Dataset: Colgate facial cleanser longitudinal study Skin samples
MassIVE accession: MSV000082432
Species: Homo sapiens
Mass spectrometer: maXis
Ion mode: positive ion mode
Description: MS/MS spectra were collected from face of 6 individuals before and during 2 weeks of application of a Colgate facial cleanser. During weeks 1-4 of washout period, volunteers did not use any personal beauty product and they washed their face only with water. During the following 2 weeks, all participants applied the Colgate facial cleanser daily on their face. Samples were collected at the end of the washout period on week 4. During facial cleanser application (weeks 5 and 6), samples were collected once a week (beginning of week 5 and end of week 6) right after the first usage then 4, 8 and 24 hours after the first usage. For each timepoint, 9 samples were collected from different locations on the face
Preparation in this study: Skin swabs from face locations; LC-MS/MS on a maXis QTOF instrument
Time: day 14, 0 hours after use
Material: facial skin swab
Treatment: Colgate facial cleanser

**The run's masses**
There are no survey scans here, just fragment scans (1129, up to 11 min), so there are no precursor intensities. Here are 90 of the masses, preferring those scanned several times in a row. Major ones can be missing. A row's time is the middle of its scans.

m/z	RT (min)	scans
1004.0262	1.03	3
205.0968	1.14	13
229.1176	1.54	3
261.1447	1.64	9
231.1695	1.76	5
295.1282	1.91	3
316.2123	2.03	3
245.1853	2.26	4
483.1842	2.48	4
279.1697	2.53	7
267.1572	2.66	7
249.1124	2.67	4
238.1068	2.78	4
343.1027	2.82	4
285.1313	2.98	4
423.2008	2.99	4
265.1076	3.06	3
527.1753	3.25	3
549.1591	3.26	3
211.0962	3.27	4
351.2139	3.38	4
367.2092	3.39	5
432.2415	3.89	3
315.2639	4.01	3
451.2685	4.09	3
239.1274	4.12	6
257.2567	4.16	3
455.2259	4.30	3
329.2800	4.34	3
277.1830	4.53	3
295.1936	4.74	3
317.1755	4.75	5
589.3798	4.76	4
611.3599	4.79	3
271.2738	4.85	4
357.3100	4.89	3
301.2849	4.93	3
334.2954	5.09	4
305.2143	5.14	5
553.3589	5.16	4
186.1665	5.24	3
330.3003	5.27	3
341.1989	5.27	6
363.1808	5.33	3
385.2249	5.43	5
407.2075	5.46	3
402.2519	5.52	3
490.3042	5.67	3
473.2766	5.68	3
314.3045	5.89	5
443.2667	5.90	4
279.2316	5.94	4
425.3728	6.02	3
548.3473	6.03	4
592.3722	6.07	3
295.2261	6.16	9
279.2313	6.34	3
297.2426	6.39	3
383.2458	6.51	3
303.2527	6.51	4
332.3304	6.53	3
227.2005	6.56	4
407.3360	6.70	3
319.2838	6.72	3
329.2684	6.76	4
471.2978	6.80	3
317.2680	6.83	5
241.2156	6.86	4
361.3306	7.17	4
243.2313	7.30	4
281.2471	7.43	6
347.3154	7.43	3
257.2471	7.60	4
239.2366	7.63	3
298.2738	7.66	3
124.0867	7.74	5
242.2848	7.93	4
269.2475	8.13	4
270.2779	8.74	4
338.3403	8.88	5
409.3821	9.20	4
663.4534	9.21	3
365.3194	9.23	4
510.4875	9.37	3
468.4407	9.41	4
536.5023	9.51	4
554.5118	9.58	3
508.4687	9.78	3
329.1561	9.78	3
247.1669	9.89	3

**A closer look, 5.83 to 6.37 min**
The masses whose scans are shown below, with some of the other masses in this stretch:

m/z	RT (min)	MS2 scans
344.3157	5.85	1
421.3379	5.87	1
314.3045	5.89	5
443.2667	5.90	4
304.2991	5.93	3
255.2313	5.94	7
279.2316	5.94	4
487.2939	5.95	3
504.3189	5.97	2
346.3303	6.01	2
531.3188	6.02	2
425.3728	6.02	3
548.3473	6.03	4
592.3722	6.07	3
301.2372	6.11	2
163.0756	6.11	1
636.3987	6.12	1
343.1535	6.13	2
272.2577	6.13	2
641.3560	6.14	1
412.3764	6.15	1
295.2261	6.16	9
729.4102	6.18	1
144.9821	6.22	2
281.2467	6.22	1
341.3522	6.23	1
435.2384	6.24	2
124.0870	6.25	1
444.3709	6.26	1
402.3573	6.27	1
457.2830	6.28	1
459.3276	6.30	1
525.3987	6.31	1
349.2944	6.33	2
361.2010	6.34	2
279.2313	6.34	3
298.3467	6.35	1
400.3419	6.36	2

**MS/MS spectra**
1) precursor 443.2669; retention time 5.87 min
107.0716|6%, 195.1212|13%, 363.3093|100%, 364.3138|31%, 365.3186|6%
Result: [M+H]+ of C20H42O8S; a weak lead is CCCCCCCCCCCCOCCOCCOCCOCCOS(=O)(=O)O or something close to it. This scan alone may not settle the call. Confidence 0.53.
Peak formulas, by exact mass: 363.3093 = C20H43O5+ (SO3 lost)

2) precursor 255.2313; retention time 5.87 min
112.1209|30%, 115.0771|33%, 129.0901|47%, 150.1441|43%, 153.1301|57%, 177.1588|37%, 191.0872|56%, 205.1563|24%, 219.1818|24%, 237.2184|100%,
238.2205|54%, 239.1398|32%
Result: Composition C16H31O2+; not identified further. Some main peaks are unassigned, so the spectrum may be mixed.

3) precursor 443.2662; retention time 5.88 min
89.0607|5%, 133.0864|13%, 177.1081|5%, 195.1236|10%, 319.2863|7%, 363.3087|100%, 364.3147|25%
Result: [M+H]+ of C20H42O8S; probably CCCCCCCCCCCCOCCOCCOCCOCCOS(=O)(=O)O or a near isomer. Confidence 0.74.
Peak formulas, by exact mass: 89.0607 = C4H9O2+ | 133.0864 = C6H13O3+ | 195.1236 = C8H19O5+ | 319.2863 = C18H39O4+ | 363.3087 = C20H43O5+ (SO3 lost)

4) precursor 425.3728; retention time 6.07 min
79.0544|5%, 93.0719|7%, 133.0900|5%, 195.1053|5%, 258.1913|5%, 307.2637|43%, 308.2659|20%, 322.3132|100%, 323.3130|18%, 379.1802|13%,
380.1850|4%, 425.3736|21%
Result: Composition C25H49N2O3+; not identified further. This scan alone may not settle the call.

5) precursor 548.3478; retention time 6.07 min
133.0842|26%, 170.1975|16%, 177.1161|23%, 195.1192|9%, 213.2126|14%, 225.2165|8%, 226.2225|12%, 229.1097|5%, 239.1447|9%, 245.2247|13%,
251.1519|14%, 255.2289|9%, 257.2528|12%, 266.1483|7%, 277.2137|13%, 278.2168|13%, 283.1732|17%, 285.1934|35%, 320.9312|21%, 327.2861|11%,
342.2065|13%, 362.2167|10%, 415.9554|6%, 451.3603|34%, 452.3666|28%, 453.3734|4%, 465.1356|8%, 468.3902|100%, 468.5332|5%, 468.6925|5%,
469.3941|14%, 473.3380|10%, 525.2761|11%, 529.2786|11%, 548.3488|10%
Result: Tentative composition C24H54NO10S+. This scan alone may not settle the call.

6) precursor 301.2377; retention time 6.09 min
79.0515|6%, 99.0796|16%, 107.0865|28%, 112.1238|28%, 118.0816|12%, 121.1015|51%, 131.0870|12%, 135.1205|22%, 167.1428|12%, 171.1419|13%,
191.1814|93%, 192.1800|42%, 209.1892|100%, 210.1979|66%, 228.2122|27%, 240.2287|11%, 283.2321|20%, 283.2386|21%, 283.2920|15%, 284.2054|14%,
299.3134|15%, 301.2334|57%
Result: No annotation.

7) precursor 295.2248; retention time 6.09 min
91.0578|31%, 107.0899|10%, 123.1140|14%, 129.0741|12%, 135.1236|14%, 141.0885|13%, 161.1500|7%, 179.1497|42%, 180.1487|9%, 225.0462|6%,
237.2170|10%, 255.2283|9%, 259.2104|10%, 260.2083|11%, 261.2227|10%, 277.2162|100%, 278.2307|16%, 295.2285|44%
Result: Composition C18H31O3+; not identified further. This scan alone may not settle the call.

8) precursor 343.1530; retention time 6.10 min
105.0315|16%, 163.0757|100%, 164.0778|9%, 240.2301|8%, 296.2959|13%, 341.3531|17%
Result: [M+H]+ of C20H22O5; best candidate, uncertain: Di(propylene glycol) dibenzoate, CC(COCC(C)OC(=O)c1ccccc1)OC(=O)c1ccccc1. This scan alone may not settle the call. Confidence 0.53.
Peak formulas, by exact mass: 163.0757 = C10H11O2+
Candidates for C20H22O5 [M+H]+, with the chance of each: Di(propylene glycol) dibenzoate, CC(COCC(C)OC(=O)c1ccccc1)OC(=O)c1ccccc1 0.53 | 2-(2-benzoyloxypropoxy)propyl benzoate, CC(COC(=O)c1ccccc1)OCC(C)OC(=O)c1ccccc1 0.04 | something else 0.43

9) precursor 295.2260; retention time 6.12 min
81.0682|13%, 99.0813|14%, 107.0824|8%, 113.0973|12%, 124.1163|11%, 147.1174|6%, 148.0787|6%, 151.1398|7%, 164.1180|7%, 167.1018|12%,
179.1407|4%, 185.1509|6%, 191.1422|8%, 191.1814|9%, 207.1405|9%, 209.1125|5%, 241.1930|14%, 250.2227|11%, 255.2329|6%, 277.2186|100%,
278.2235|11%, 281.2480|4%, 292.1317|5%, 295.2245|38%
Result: Composition C18H31O3+; not identified further. This scan alone may not settle the call.

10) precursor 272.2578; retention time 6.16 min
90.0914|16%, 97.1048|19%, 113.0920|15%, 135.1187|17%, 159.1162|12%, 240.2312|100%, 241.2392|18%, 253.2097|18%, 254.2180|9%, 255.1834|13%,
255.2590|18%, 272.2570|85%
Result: Likely formula C16H33NO2 ([M+H]+, ion C16H34NO2+). This scan alone may not settle the call. Confidence 0.71.
Peak formulas, by exact mass: 90.0914 = C4H12NO+ | 240.2312 = C15H30NO+ (CH4O lost) | 272.2570 = precursor

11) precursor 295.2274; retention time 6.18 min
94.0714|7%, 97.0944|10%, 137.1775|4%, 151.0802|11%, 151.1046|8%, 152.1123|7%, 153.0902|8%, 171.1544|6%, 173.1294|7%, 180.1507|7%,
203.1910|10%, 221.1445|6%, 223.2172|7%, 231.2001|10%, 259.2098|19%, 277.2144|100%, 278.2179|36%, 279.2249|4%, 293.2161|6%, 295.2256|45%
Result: Likely formula C18H30O3 ([M+H]+, ion C18H31O3+). This scan alone may not settle the call. Confidence 0.84.
Peak formulas, by exact mass: 153.0902 = C9H13O2+ | 277.2144 = C18H29O2+ (H2O lost) | 295.2256 = precursor
Candidates for C18H30O3 [M+H]+, with the chance of each: 8-(5-hexylfuran-2-yl)octanoic acid, CCCCCCc1ccc(CCCCCCCC(=O)O)o1 0.06 | something else 0.94

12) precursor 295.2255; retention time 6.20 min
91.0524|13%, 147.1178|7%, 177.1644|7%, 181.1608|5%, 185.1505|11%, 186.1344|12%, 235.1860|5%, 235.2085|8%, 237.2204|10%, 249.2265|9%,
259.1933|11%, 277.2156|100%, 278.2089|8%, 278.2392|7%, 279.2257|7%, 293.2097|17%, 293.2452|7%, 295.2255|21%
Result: Composition C18H31O3+; not identified further. Confidence 0.98.
Peak formulas, by exact mass: 147.1178 = C11H15+ | 177.1644 = C13H21+ | 237.2204 = C16H29O+ (C2H2O2 lost) | 277.2156 = C18H29O2+ (H2O lost) | 295.2255 = precursor

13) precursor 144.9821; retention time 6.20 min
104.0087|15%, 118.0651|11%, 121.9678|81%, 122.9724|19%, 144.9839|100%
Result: Tentative composition C5H2N2NaS+. This scan alone may not settle the call. Some main peaks are unassigned, so the spectrum may be mixed.

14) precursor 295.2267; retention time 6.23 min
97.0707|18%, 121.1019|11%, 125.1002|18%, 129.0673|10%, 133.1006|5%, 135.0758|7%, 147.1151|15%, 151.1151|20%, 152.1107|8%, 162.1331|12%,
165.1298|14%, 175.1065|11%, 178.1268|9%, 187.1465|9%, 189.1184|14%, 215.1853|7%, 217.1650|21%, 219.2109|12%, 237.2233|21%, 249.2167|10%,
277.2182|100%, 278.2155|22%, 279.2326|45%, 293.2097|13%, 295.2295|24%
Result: Composition C18H31O3+; not identified further.

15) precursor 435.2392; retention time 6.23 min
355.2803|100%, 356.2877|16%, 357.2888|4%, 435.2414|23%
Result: [M+Na]+ of C19H40O7S; a weak lead is 2-[2-(2-tridecoxyethoxy)ethoxy]ethyl hydrogen sulfate, CCCCCCCCCCCCCOCCOCCOCCOS(=O)(=O)O or something close to it. This ion alone may not settle the call. Confidence 0.53.
Peak formulas, by exact mass: 355.2803 = C19H40NaO4+ (SO3 lost) | 435.2414 = precursor

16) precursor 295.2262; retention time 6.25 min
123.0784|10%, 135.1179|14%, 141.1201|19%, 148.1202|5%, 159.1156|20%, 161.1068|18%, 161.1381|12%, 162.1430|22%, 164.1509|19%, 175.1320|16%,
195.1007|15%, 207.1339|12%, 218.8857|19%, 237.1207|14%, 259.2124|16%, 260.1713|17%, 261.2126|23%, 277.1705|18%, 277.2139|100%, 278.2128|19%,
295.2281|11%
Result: Likely formula C18H30O3 ([M+H]+, ion C18H31O3+). Some main peaks are unassigned, so the spectrum may be mixed.

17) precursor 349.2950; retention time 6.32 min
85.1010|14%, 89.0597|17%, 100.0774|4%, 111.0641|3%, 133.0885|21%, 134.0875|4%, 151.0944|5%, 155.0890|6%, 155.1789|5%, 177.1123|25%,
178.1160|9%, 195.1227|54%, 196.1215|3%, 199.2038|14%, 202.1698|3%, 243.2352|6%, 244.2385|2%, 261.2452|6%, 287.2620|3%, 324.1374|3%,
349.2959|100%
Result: Likely formula C19H40O5 ([M+H]+, ion C19H41O5+). This scan alone may not settle the call. Confidence 0.87.
Peak formulas, by exact mass: 85.1010 = C6H13+ | 155.1789 = C11H23+ | 195.1227 = C8H19O5+ | 199.2038 = C13H27O+ | 349.2959 = precursor
Candidates for C19H40O5 [M+H]+, with the chance of each: 2-[2-[2-(2-undecoxyethoxy)ethoxy]ethoxy]ethanol, CCCCCCCCCCCOCCOCCOCCOCCO 0.30 | 2-[2-[2-[2-(3-methyldecoxy)ethoxy]ethoxy]ethoxy]ethanol, CCCCCCCC(C)CCOCCOCCOCCOCCO 0.06 | 2-[2-[2-[2-(2-methyldecoxy)ethoxy]ethoxy]ethoxy]ethanol, CCCCCCCCC(C)COCCOCCOCCOCCO 0.05 | 2-[2-[2-[2-(2-ethylnonoxy)ethoxy]ethoxy]ethoxy]ethanol, CCCCCCCC(CC)COCCOCCOCCOCCO 0.03 | something else 0.56

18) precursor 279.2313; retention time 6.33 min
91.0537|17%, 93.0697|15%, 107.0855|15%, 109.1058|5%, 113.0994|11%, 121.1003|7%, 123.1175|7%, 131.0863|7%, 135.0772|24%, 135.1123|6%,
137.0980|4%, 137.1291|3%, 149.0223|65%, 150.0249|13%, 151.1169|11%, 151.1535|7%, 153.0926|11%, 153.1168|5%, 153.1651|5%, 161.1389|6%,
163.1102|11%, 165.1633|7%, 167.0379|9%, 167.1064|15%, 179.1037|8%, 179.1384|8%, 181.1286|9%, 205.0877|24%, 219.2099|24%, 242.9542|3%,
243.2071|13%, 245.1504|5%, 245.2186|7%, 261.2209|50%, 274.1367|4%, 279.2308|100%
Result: Composition C18H31O2+; not identified further.

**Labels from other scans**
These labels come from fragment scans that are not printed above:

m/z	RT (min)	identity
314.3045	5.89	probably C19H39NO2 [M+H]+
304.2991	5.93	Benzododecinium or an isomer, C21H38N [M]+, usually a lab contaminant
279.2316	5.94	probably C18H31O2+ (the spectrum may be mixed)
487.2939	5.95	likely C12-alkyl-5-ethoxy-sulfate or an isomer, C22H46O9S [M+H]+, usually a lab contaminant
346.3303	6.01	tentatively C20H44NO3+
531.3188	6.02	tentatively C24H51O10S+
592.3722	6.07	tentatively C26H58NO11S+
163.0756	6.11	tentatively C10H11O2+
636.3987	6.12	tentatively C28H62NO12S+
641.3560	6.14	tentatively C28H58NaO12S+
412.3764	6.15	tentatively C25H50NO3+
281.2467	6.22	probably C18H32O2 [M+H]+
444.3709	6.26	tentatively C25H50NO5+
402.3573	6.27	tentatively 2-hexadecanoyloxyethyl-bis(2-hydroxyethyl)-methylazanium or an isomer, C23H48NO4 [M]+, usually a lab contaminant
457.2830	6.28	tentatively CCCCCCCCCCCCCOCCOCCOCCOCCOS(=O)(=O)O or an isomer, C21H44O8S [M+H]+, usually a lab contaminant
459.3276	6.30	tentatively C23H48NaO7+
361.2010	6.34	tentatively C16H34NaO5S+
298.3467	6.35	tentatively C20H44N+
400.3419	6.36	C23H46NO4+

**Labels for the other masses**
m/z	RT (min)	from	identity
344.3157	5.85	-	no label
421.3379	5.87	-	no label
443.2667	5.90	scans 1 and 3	likely CCCCCCCCCCCCOCCOCCOCCOCCOS(=O)(=O)O or an isomer, C20H42O8S [M+H]+, usually a lab contaminant
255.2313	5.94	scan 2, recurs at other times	probably C16H31O2+ (the spectrum may be mixed) (perhaps background, or a peak's tail)
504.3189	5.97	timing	probably [M+NH4]+ of the molecule that gives 487.2939 (likely C12-alkyl-5-ethoxy-sulfate or an isomer), usually a lab contaminant
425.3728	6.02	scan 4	probably C25H49N2O3+
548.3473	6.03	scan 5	tentatively C24H54NO10S+
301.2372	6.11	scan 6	no label
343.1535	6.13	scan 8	tentatively Di(propylene glycol) dibenzoate, C20H22O5 [M+H]+, usually a lab contaminant
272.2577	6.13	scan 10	probably C16H33NO2 [M+H]+
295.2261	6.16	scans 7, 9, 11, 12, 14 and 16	probably C18H30O3 [M+H]+
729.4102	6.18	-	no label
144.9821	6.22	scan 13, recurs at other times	tentatively C5H2N2NaS+ (the spectrum may be mixed) (perhaps background, or a peak's tail)
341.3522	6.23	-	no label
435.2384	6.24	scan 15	tentatively 2-[2-(2-tridecoxyethoxy)ethoxy]ethyl hydrogen sulfate or an isomer, C19H40O7S [M+Na]+, usually a lab contaminant
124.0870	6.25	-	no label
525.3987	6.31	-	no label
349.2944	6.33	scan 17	probably C19H40O5 [M+H]+
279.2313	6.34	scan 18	probably C18H31O2+

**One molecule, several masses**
- At 5.95 min, 2 masses probably come from one molecule, likely C12-alkyl-5-ethoxy-sulfate or an isomer (C22H46O9S), usually a lab contaminant: 487.2939 [M+H]+ and 504.3189 [M+NH4]+.